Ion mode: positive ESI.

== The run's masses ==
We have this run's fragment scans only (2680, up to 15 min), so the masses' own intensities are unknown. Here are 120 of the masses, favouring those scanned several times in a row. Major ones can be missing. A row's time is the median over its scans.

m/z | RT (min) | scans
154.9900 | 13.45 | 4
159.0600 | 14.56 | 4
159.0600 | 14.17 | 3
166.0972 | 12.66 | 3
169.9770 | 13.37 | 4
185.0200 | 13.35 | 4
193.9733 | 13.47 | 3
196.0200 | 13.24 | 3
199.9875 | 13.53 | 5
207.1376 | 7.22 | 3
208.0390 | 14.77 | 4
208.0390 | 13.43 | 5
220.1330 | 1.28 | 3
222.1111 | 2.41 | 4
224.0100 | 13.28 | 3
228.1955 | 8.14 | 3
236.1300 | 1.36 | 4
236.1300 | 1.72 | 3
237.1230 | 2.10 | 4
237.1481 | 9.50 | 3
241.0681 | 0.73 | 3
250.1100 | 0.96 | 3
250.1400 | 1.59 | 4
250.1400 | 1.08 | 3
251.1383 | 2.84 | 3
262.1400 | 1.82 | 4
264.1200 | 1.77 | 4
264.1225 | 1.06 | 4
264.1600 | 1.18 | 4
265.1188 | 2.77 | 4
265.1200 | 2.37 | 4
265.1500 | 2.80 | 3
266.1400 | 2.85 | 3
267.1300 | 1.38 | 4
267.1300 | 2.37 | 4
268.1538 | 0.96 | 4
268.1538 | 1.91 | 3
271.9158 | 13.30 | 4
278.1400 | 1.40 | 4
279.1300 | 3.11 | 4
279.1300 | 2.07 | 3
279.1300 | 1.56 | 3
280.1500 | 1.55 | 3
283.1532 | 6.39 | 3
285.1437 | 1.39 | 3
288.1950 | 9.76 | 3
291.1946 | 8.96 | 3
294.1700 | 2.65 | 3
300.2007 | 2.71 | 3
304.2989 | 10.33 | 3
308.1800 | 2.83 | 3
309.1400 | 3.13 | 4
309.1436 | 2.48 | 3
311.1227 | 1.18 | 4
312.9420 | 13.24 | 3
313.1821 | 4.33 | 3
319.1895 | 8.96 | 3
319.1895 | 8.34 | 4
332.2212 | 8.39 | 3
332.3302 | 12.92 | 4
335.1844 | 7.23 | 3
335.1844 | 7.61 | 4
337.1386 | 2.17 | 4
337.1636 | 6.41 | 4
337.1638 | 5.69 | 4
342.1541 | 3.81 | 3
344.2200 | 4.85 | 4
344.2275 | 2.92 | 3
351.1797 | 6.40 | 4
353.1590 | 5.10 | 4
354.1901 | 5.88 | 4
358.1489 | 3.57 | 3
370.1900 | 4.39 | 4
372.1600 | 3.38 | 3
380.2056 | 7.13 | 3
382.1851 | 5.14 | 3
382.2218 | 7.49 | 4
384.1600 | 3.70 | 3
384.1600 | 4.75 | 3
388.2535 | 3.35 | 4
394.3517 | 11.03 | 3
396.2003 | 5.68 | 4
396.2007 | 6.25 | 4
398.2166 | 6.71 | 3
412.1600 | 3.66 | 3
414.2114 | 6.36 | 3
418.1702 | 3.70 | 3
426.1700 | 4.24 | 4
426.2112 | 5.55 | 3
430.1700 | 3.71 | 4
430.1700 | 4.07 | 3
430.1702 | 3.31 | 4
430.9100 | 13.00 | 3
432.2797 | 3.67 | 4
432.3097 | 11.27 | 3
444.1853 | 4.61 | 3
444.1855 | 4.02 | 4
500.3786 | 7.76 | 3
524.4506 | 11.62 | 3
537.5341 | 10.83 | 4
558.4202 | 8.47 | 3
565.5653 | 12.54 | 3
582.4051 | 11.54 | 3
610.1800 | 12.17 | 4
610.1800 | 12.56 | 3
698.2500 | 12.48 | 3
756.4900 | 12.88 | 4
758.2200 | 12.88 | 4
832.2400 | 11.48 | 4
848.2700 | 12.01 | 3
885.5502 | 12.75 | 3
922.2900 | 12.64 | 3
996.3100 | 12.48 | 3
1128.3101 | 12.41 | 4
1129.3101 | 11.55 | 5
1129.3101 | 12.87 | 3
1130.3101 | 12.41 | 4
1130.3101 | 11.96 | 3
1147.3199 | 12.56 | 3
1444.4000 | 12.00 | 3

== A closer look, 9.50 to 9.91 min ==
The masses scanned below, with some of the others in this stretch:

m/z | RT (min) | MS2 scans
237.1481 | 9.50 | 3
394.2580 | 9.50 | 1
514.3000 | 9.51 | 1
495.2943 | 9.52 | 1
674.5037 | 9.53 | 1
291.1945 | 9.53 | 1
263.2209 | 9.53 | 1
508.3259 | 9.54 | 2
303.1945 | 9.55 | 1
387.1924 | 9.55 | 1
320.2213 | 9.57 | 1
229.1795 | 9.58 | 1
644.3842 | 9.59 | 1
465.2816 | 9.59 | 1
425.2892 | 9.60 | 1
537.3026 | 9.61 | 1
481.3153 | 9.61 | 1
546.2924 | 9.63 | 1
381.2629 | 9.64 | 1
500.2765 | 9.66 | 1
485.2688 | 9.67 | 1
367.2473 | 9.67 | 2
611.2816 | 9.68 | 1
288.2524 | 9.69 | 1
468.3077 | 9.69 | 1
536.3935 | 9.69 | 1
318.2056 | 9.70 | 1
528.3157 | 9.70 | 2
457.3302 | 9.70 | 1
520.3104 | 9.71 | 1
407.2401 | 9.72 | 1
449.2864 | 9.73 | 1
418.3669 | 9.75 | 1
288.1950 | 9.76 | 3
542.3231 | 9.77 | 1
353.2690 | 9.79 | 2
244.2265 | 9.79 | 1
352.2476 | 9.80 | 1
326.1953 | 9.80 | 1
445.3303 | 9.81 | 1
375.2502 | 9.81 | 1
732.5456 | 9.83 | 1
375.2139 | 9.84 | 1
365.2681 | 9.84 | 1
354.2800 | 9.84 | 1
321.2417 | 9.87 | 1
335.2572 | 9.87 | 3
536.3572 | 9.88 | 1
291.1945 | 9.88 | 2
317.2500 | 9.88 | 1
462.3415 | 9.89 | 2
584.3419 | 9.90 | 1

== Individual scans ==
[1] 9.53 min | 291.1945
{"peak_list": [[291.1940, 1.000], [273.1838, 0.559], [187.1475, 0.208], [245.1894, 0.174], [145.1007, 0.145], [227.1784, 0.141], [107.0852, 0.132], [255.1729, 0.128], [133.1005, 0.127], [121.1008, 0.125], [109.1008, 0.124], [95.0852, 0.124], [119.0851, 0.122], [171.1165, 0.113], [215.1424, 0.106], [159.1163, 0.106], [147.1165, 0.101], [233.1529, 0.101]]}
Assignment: Level 3: related to the [M+H]+ ion of parthenolide, C=C1C(=O)OC2C1CCC(C)=CCCC1(C)OC21, with +C3H6 (+42.0470 Da). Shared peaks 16, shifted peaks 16. So [M+H]+ of C18H26O3. Treat the relationship as a lead only.
Peaks:
  291.1940 C18H27O3+ (precursor)
  273.1838 C18H25O2+ (loss of H2O)
  255.1729 C18H23O+ (loss of 2 H2O)
  245.1894 C17H25O+ (loss of CH2O2)
  233.1529 C15H21O2+ (loss of C3H6O)
  227.1784 C17H23+ (loss of CH2O2 + H2O)
  215.1424 C15H19O+ (loss of C3H8O2)
  187.1475 C14H19+ (loss of C4H8O3)
  171.1165 C13H15+ (loss of C5H12O3)
  159.1163 C12H15+ (loss of C6H12O3)
  147.1165 C11H15+ (loss of C7H12O3)
  119.0851 C9H11+ (loss of C9H16O3)
  109.1008 C8H13+ (loss of C10H14O3)
  107.0852 C8H11+ (loss of C10H16O3)
  95.0852 C7H11+ (loss of C11H16O3)

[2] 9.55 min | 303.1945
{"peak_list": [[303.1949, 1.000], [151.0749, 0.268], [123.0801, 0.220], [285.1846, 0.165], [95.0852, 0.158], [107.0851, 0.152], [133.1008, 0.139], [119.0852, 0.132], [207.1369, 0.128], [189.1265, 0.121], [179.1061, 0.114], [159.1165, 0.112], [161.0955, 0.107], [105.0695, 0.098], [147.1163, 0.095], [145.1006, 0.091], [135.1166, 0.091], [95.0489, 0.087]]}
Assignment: Ion formula C19H27O3+; adduct and structure open. (p = 1.00).
Peaks:
  303.1949 C19H27O3+ (precursor)
  285.1846 C19H25O2+ (loss of H2O)
  207.1369 C13H19O2+ (loss of C6H8O)
  189.1265 C13H17O+ (loss of C6H10O2)
  179.1061 C11H15O2+ (loss of C8H12O)
  161.0955 C11H13O+ (loss of C8H14O2)
  159.1165 C12H15+ (loss of C7H12O3)
  151.0749 C9H11O2+ (loss of C10H16O)
  147.1163 C11H15+ (loss of C8H12O3)
  135.1166 C10H15+ (loss of C9H12O3)
  123.0801 C8H11O+ (loss of C11H16O2)
  119.0852 C9H11+ (loss of C10H16O3)
  107.0851 C8H11+ (loss of C11H16O3)
  105.0695 C8H9+ (loss of C11H18O3)
  95.0852 C7H11+
  95.0489 C6H7O+

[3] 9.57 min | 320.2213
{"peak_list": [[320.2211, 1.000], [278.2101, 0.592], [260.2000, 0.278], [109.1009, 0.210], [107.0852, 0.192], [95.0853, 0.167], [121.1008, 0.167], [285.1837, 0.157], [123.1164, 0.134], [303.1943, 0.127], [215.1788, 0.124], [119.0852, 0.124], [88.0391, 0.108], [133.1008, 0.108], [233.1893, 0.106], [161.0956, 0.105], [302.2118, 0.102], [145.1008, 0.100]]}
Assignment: Ion formula C19H30NO3+; adduct and structure open. (p = 1.00).
Peaks:
  320.2211 C19H30NO3+ (precursor)
  303.1943 C19H27O3+ (loss of NH3)
  285.1837 C19H25O2+ (loss of H2O + NH3)
  278.2101 C17H28NO2+ (loss of C2H2O)
  260.2000 C17H26NO+ (loss of C2H4O2)
  233.1893 C16H25O+ (loss of C3H5NO2)
  215.1788 C16H23+ (loss of C3H7NO3)
  161.0956 C11H13O+ (loss of C8H17NO2)
  123.1164 C9H15+ (loss of C10H15NO3)
  119.0852 C9H11+
  109.1009 C8H13+
  107.0852 C8H11+
  95.0853 C7H11+
  88.0391 C3H6NO2+

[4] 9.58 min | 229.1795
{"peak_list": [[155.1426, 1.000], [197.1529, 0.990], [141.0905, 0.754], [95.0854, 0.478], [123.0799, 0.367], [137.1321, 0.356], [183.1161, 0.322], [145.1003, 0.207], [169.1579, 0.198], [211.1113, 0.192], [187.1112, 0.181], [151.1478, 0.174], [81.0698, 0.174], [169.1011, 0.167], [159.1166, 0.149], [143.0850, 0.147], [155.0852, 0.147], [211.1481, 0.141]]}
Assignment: C13H25O3+; most likely C13H24O3 as [M+H]+. No structure assigned. (p = 0.94).
Peaks:
  197.1529 C12H21O2+ (loss of CH4O)
  169.1579 C11H21O+ (loss of C2H4O2)
  159.1166 C12H15+
  155.1426 C10H19O+ (loss of C3H6O2)
  151.1478 C11H19+ (loss of C2H6O3)
  141.0905 C8H13O2+ (loss of C5H12O)
  137.1321 C10H17+ (loss of C3H8O3)
  123.0799 C8H11O+
  95.0854 C7H11+ (loss of C6H14O3)
  81.0698 C6H9+ (loss of C7H16O3)

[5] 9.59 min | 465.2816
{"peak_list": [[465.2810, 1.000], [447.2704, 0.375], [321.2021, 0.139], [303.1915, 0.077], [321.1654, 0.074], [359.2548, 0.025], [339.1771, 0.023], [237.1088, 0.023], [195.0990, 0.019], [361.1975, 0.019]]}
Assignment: C24H42NaO7+; most likely C24H42O7 as [M+Na]+. No structure assigned. (p = 0.97).
Peaks:
  465.2810 C24H42NaO7+ (precursor)
  447.2704 C24H40NaO6+ (loss of H2O)
  361.1975 C19H30NaO5+ (loss of C5H12O2)
  359.2548 C21H36NaO3+ (loss of C3H6O4)
  339.1771 C16H28NaO6+ (loss of C8H14O)
  321.2021 C17H30NaO4+ (loss of C7H12O3)
  321.1654 C16H26NaO5+ (loss of C8H16O2)
  303.1915 C17H28NaO3+ (loss of C7H14O4)
  237.1088 C11H18NaO4+
  195.0990 C9H16NaO3+

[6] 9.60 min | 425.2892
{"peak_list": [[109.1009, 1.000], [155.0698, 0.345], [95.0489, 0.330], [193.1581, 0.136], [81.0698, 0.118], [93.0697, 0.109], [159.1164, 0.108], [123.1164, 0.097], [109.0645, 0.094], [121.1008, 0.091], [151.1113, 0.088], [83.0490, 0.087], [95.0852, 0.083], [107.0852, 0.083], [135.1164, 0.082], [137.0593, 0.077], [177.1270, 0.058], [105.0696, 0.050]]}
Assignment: Ion formula C24H41O6+; adduct and structure open. (p = 1.00).
Peaks:
  193.1581 C13H21O+
  177.1270 C12H17O+
  159.1164 C12H15+
  155.0698 C8H11O3+
  151.1113 C10H15O+
  137.0593 C8H9O2+
  135.1164 C10H15+
  123.1164 C9H15+
  109.1009 C8H13+
  109.0645 C7H9O+
  107.0852 C8H11+
  105.0696 C8H9+
  95.0852 C7H11+
  95.0489 C6H7O+
  93.0697 C7H9+
  83.0490 C5H7O+
  81.0698 C6H9+

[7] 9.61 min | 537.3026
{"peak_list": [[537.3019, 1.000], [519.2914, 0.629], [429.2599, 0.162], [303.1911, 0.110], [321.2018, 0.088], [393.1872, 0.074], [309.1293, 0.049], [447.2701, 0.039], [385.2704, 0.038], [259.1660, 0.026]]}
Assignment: C27H46NaO9+; most likely C27H46O9 as [M+Na]+. No structure assigned. (p = 0.99).
Peaks:
  537.3019 C27H46NaO9+ (precursor)
  519.2914 C27H44NaO8+ (loss of H2O)
  447.2701 C24H40NaO6+ (loss of C3H6O3)
  429.2599 C24H38NaO5+ (loss of C3H8O4)
  393.1872 C19H30NaO7+ (loss of C8H16O2)
  385.2704 C23H38NaO3+ (loss of C4H8O6)
  321.2018 C17H30NaO4+
  309.1293 C14H22NaO6+
  303.1911 C17H28NaO3+
  259.1660 C15H24NaO2+

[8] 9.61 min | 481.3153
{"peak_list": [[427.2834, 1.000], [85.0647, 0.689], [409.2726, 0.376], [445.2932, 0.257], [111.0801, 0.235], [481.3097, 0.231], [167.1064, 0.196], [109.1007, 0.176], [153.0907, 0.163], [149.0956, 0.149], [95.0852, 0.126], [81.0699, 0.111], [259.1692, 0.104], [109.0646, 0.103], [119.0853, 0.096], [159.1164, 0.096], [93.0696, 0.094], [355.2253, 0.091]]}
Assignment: Ion formula C27H45O7+; adduct and structure open. (p = 1.00).
Peaks:
  481.3097 C27H45O7+ (precursor)
  445.2932 C27H41O5+ (loss of 2 H2O)
  427.2834 C27H39O4+ (loss of 3 H2O)
  409.2726 C27H37O3+
  259.1692 C17H23O2+
  167.1064 C10H15O2+
  159.1164 C12H15+
  153.0907 C9H13O2+
  149.0956 C10H13O+
  119.0853 C9H11+
  111.0801 C7H11O+
  109.1007 C8H13+
  109.0646 C7H9O+
  95.0852 C7H11+
  93.0696 C7H9+
  85.0647 C5H9O+
  81.0699 C6H9+

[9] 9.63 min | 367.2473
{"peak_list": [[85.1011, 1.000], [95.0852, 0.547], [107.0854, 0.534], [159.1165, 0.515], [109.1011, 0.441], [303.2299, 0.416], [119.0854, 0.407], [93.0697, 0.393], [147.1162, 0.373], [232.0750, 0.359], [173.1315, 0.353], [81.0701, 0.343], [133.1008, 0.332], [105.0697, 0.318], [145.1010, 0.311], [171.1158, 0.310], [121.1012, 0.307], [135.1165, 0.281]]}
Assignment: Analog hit: a known compound | CC1CCC2(CO)C(C(=O)O)=CCCC2C1(C)CCC(CO)CCO | [M+H-H2O]+ | delta +30.0106 | +CH2O. (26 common, 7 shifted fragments) That gives C21H35O5+. Treat the relationship as a lead only.
Peaks:
  303.2299 C20H31O2+ (loss of CH2O2 + H2O)
  173.1315 C13H17+ (loss of C8H18O5)
  171.1158 C13H15+
  159.1165 C12H15+
  147.1162 C11H15+
  135.1165 C10H15+
  119.0854 C9H11+
  109.1011 C8H13+
  107.0854 C8H11+
  105.0697 C8H9+
  95.0852 C7H11+
  93.0697 C7H9+
  81.0701 C6H9+

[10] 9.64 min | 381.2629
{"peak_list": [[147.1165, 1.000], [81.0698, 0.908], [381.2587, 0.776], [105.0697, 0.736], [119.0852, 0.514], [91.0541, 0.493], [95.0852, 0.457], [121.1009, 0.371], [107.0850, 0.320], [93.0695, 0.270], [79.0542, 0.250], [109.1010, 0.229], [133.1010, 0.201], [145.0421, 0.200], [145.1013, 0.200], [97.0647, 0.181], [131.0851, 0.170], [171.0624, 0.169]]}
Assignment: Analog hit: 5-[5-(acetyloxymethyl)-1,2,4a-trimethyl-7-oxo-3,4,8,8a-tetrahydro-2H-naphthalen-1-yl]-3-methylpentanoic acid | CC(=O)OCC1=CC(=O)CC2C1(C)CCC(C)C2(C)CCC(C)CC(=O)O | [M+H]+ | delta +2.0157 | +H2. 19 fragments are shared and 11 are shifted. Likely C22H36O5, observed as [M+H]+. The link is tentative.
Peaks:
  381.2587 C22H37O5+ (precursor)
  147.1165 C11H15+
  131.0851 C10H11+
  119.0852 C9H11+
  109.1010 C8H13+
  107.0850 C8H11+
  105.0697 C8H9+
  97.0647 C6H9O+
  95.0852 C7H11+
  93.0695 C7H9+
  91.0541 C7H7+
  81.0698 C6H9+
  79.0542 C6H7+

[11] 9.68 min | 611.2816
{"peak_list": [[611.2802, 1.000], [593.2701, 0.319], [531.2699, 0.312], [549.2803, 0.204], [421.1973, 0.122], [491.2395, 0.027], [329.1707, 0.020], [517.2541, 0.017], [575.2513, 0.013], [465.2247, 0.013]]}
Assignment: C32H44NaO10+; most likely C32H44O10 as [M+Na]+. No structure assigned. (p = 0.99). Likely class: Macrolides and analogues.
Peaks:
  611.2802 C32H44NaO10+ (precursor)
  593.2701 C32H42NaO9+ (loss of H2O)
  549.2803 C31H42NaO7+ (loss of CH2O3)
  531.2699 C31H40NaO6+ (loss of CH4O4)
  517.2541 C30H38NaO6+ (loss of C2H6O4)
  491.2395 C28H36NaO6+ (loss of C4H8O4)
  421.1973 C24H30NaO5+ (loss of C8H14O5)
  329.1707 C18H26NaO4+

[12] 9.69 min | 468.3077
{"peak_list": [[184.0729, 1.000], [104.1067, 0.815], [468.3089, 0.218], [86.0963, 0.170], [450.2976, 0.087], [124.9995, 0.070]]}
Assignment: lysophosphatidylcholine; LPC 14:0; C22H46NO7P; [M+H]+. The spectrum gives chain length, not branching or attachment site.
Peaks:
  468.3089 C22H47NO7P+ (precursor)
  450.2976 C22H45NO6P+ (loss of H2O)
  184.0729 C5H15NO4P+
  124.9995 C2H6O4P+
  104.1067 C5H14NO+
  86.0963 C5H12N+

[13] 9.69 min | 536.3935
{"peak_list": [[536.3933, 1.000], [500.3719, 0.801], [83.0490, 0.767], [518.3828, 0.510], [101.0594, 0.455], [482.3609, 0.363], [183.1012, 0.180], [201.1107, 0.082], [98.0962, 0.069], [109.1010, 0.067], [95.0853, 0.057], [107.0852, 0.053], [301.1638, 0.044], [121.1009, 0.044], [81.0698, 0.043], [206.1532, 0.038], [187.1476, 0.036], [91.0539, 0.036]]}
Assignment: C31H54NO6+; most likely C31H53NO6 as [M+H]+. No structure assigned. (p = 0.83).
Peaks:
  536.3933 C31H54NO6+ (precursor)
  518.3828 C31H52NO5+ (loss of H2O)
  500.3719 C31H50NO4+ (loss of 2 H2O)
  482.3609 C31H48NO3+ (loss of 3 H2O)
  301.1638 C15H25O6+
  206.1532 C13H20NO+
  201.1107 C10H17O4+
  187.1476 C14H19+
  183.1012 C10H15O3+
  109.1010 C8H13+
  107.0852 C8H11+
  101.0594 C5H9O2+
  98.0962 C6H12N+
  95.0853 C7H11+
  91.0539 C7H7+
  83.0490 C5H7O+
  81.0698 C6H9+

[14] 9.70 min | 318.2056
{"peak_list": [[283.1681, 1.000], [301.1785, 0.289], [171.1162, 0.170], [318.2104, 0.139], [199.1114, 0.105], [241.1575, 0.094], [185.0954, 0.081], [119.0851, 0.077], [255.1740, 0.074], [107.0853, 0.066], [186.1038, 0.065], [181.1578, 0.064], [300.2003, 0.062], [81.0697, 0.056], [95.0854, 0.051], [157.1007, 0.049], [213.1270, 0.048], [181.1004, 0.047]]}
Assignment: Ion formula C19H28NO3+; adduct and structure open. (p = 1.00).
Peaks:
  301.1785 C19H25O3+ (loss of NH3)
  283.1681 C19H23O2+ (loss of H2O + NH3)
  255.1740 C18H23O+ (loss of CH5NO2)
  241.1575 C17H21O+ (loss of C2H7NO2)
  213.1270 C15H17O+ (loss of C4H11NO2)
  199.1114 C14H15O+ (loss of C5H13NO2)
  185.0954 C13H13O+ (loss of C6H15NO2)
  181.1578 C12H21O+ (loss of C7H7NO2)
  171.1162 C13H15+ (loss of C6H13NO3)
  157.1007 C12H13+ (loss of C7H15NO3)
  119.0851 C9H11+ (loss of C10H17NO3)
  107.0853 C8H11+
  95.0854 C7H11+
  81.0697 C6H9+

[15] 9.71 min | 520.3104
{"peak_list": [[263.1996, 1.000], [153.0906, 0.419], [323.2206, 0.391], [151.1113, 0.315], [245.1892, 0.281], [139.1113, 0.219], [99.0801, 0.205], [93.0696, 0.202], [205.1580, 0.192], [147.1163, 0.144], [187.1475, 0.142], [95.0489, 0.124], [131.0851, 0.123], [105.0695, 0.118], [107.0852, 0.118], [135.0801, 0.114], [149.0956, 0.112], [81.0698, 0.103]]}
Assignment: C25H46NO10+; most likely C25H42O10 as [M+NH4]+. No structure assigned. (p = 0.95).
Peaks:
  323.2206 C19H31O4+ (loss of C6H15NO6)
  263.1996 C17H27O2+
  245.1892 C17H25O+
  205.1580 C14H21O+
  187.1475 C14H19+
  153.0906 C9H13O2+
  151.1113 C10H15O+
  149.0956 C10H13O+
  147.1163 C11H15+
  139.1113 C9H15O+
  135.0801 C9H11O+
  131.0851 C10H11+
  107.0852 C8H11+
  105.0695 C8H9+
  99.0801 C6H11O+
  95.0489 C6H7O+
  93.0696 C7H9+
  81.0698 C6H9+

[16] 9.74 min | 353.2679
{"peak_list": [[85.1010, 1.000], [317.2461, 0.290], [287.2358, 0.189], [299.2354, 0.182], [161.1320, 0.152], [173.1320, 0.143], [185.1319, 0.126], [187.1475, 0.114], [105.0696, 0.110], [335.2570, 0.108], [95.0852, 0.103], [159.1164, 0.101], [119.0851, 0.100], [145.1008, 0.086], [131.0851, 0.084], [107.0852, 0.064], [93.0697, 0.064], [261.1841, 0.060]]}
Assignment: C21H37O4+; most likely C21H36O4 as [M+H]+. No structure assigned. (p = 0.88).
Peaks:
  335.2570 C21H35O3+ (loss of H2O)
  317.2461 C21H33O2+ (loss of 2 H2O)
  299.2354 C21H31O+ (loss of 3 H2O)
  287.2358 C20H31O+
  187.1475 C14H19+
  185.1319 C14H17+
  173.1320 C13H17+
  161.1320 C12H17+ (loss of C9H20O4)
  159.1164 C12H15+
  131.0851 C10H11+
  119.0851 C9H11+
  107.0852 C8H11+
  105.0696 C8H9+
  95.0852 C7H11+
  93.0697 C7H9+
  85.1010 C6H13+

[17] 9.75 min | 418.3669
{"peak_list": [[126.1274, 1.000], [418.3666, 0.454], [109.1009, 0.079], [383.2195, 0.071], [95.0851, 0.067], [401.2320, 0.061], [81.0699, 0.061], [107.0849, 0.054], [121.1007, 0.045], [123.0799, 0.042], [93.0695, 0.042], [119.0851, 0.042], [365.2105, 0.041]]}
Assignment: Ion formula C27H48NO2+; adduct and structure open. (p = 1.00).
Peaks:
  418.3666 C27H48NO2+ (precursor)
  126.1274 C8H16N+
  123.0799 C8H11O+
  119.0851 C9H11+
  109.1009 C8H13+
  107.0849 C8H11+
  95.0851 C7H11+
  93.0695 C7H9+
  81.0699 C6H9+

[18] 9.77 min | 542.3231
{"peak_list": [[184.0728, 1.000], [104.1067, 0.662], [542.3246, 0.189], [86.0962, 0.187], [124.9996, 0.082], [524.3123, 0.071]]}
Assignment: Lipid: LPC 20:5 (C28H48NO7P, [M+H]+). The chain is known only by its carbons and double bonds.
Peaks:
  542.3246 C28H49NO7P+ (precursor)
  524.3123 C28H47NO6P+ (loss of H2O)
  184.0728 C5H15NO4P+
  124.9996 C2H6O4P+
  104.1067 C5H14NO+
  86.0962 C5H12N+

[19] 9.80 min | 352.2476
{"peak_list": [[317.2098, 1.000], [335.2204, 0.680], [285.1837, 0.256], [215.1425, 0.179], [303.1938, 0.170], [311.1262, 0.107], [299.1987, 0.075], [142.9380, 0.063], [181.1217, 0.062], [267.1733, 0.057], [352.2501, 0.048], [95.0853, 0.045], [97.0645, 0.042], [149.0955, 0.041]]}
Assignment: C20H34NO4+; most likely C20H30O4 as [M+NH4]+. No structure assigned. (p = 0.99).
Peaks:
  352.2501 C20H34NO4+ (precursor)
  335.2204 C20H31O4+ (loss of NH3)
  317.2098 C20H29O3+ (loss of H2O + NH3)
  303.1938 C19H27O3+
  299.1987 C20H27O2+ (loss of 2 H2O + NH3)
  285.1837 C19H25O2+
  267.1733 C19H23O+
  181.1217 C11H17O2+ (loss of C9H17NO2)
  149.0955 C10H13O+
  97.0645 C6H9O+
  95.0853 C7H11+

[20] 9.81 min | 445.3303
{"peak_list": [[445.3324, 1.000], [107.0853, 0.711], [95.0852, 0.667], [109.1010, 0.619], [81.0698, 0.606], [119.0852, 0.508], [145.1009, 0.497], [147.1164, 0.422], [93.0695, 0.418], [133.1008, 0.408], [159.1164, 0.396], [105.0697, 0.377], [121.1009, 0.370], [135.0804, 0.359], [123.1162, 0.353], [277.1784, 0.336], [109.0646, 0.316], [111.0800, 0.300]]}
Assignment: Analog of Orbifomitellic acid (CC(C)=CCCC(C)C1CCC2(C)C3=C(CCC12C)C1(C)CCC(O)C(C)(C(=O)O)C1CC3=O); mass difference -26.0157, -C2H2. 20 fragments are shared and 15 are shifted. That gives C28H44O4 ([M+H]+). Treat the relationship as a lead only.
Peaks:
  445.3324 C28H45O4+ (precursor)
  159.1164 C12H15+
  147.1164 C11H15+
  135.0804 C9H11O+
  123.1162 C9H15+
  119.0852 C9H11+
  111.0800 C7H11O+
  109.1010 C8H13+
  109.0646 C7H9O+
  107.0853 C8H11+
  105.0697 C8H9+
  95.0852 C7H11+
  93.0695 C7H9+
  81.0698 C6H9+

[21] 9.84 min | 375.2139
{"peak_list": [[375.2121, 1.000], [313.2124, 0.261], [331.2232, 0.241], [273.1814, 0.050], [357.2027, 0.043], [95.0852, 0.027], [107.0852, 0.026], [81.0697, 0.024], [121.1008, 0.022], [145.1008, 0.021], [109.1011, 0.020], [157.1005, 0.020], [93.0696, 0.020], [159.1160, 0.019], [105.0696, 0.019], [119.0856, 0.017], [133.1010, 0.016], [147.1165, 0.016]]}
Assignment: C20H32NaO5+; most likely C20H32O5 as [M+Na]+. No structure assigned. (p = 0.93).
Ranked candidates for C20H32O5 [M+Na]+:
  Neorustmicin D, CCC1OC(=O)C(C)C(O)C(=O)CC(C)=CC(C)C(O)C(C)=CC1C (15%)
  Narbonolide, CCC1OC(=O)C(C)C(=O)C(C)C(O)C(C)CC(C)C(=O)C=CC1C (8%)
  Neorustmicin C, CCC1OC(=O)C(C)C(O)C(C)=CC(=O)CC(C)C(O)C(C)=CC1C (7%)
  not listed (70%)
Peaks:
  375.2121 C20H32NaO5+ (precursor)
  357.2027 C20H30NaO4+ (loss of H2O)
  331.2232 C19H32NaO3+ (loss of CO2)
  313.2124 C19H30NaO2+ (loss of CH2O3)
  273.1814 C16H26NaO2+ (loss of C4H6O3)
  159.1160 C12H15+
  157.1005 C12H13+
  147.1165 C11H15+
  119.0856 C9H11+
  109.1011 C8H13+
  107.0852 C8H11+
  105.0696 C8H9+
  95.0852 C7H11+
  93.0696 C7H9+
  81.0697 C6H9+

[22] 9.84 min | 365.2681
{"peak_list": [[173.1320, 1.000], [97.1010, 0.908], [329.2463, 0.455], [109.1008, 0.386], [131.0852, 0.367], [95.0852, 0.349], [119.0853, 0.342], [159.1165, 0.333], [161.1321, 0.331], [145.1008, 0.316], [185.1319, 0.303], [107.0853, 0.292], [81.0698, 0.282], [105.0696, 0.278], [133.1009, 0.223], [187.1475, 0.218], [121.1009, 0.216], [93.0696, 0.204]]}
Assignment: C22H37O4+; most likely C22H36O4 as [M+H]+. No structure assigned. (p = 0.86).
Peaks:
  329.2463 C22H33O2+ (loss of 2 H2O)
  187.1475 C14H19+ (loss of C8H18O4)
  185.1319 C14H17+
  173.1320 C13H17+ (loss of C9H20O4)
  161.1321 C12H17+
  159.1165 C12H15+
  131.0852 C10H11+
  119.0853 C9H11+
  109.1008 C8H13+
  107.0853 C8H11+
  105.0696 C8H9+
  97.1010 C7H13+
  95.0852 C7H11+
  93.0696 C7H9+
  81.0698 C6H9+

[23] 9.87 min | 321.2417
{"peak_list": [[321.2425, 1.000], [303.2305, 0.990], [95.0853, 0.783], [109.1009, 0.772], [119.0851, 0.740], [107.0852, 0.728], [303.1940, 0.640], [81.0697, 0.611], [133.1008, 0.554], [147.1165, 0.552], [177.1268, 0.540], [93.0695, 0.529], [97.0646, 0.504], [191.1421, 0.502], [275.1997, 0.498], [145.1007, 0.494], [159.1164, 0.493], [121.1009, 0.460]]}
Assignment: C20H33O3+; most likely C20H32O3 as [M+H]+. No structure assigned. (p = 0.73).
Peaks:
  321.2425 C20H33O3+ (precursor)
  303.2305 C20H31O2+ (loss of H2O)
  275.1997 C18H27O2+ (loss of C2H6O)
  191.1421 C13H19O+ (loss of C7H14O2)
  177.1268 C12H17O+ (loss of C8H16O2)
  159.1164 C12H15+ (loss of C8H18O3)
  147.1165 C11H15+ (loss of C9H18O3)
  119.0851 C9H11+
  109.1009 C8H13+
  107.0852 C8H11+
  97.0646 C6H9O+
  95.0853 C7H11+
  93.0695 C7H9+
  81.0697 C6H9+

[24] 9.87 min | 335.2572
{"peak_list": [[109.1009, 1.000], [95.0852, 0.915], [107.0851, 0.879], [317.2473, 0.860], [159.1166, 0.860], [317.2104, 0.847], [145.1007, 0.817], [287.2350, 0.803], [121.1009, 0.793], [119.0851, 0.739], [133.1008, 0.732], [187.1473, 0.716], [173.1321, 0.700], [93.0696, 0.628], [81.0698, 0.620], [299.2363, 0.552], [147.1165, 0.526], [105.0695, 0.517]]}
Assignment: Appears at about the same time as scan 16, and the two masses fit one molecule, C21H36O4, as [M+H]+ there and [M+H-H2O]+ here. So this ion is probably C21H35O3+.
Peaks:
  317.2473 C21H33O2+ (loss of H2O)
  299.2363 C21H31O+ (loss of 2 H2O)
  187.1473 C14H19+ (loss of C7H16O3)
  173.1321 C13H17+ (loss of C8H18O3)
  159.1166 C12H15+ (loss of C9H20O3)
  147.1165 C11H15+ (loss of C10H20O3)
  119.0851 C9H11+
  109.1009 C8H13+
  107.0851 C8H11+
  105.0695 C8H9+
  95.0852 C7H11+
  93.0696 C7H9+
  81.0698 C6H9+

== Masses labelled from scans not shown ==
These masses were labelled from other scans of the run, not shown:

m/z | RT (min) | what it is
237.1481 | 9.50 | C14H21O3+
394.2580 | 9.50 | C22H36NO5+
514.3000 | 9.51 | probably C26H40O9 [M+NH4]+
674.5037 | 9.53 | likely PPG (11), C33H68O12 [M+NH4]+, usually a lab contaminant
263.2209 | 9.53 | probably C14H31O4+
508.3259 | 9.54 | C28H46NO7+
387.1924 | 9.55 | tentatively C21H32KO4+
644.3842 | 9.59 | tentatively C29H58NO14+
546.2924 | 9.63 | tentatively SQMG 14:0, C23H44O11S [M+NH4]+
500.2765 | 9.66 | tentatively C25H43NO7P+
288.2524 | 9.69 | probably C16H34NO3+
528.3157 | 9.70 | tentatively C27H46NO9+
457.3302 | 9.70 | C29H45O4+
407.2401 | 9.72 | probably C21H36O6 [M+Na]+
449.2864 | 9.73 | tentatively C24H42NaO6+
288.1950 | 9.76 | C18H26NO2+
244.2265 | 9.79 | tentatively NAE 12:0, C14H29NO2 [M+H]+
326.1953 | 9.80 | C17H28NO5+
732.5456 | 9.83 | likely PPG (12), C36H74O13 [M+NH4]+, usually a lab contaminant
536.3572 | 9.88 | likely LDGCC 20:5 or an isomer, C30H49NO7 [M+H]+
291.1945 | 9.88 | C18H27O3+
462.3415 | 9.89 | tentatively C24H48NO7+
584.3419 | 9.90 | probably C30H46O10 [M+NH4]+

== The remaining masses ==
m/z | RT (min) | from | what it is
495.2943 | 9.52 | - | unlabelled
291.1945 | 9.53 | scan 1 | probably C18H26O3 [M+H]+
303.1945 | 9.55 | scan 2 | C19H27O3+
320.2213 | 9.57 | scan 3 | C19H30NO3+
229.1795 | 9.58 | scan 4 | probably C13H24O3 [M+H]+
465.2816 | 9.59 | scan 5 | probably C24H42O7 [M+Na]+
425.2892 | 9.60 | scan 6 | C24H41O6+
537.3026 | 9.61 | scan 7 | probably C27H46O9 [M+Na]+
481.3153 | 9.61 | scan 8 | C27H45O7+
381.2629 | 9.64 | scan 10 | probably C22H36O5 [M+H]+
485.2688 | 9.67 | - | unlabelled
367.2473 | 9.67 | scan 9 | C21H35O5+
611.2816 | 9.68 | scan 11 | probably C32H44O10 [M+Na]+
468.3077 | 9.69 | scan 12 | LPC 14:0, C22H46NO7P [M+H]+
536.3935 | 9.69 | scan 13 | probably C31H53NO6 [M+H]+
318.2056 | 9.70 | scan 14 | C19H28NO3+
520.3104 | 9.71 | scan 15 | probably C25H42O10 [M+NH4]+
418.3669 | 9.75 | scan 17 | C27H48NO2+
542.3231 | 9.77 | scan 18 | LPC 20:5, C28H48NO7P [M+H]+
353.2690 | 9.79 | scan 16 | probably C21H36O4 [M+H]+
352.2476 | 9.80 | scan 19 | probably C20H30O4 [M+NH4]+
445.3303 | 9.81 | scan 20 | probably C28H44O4 [M+H]+
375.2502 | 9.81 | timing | probably [M+Na]+ of the molecule that gives 353.2690 (C21H36O4)
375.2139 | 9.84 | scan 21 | probably C20H32O5 [M+Na]+
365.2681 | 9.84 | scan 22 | probably C22H36O4 [M+H]+
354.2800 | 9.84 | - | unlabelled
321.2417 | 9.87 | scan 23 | probably C20H32O3 [M+H]+
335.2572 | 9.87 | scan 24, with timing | probably [M+H-H2O]+ of the molecule that gives 353.2690 (C21H36O4)
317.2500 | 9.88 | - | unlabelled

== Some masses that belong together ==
- At 9.79 min, 3 masses probably come from one molecule, C21H36O4: 353.2690 [M+H]+, 375.2502 [M+Na]+ and 335.2572 [M+H-H2O]+.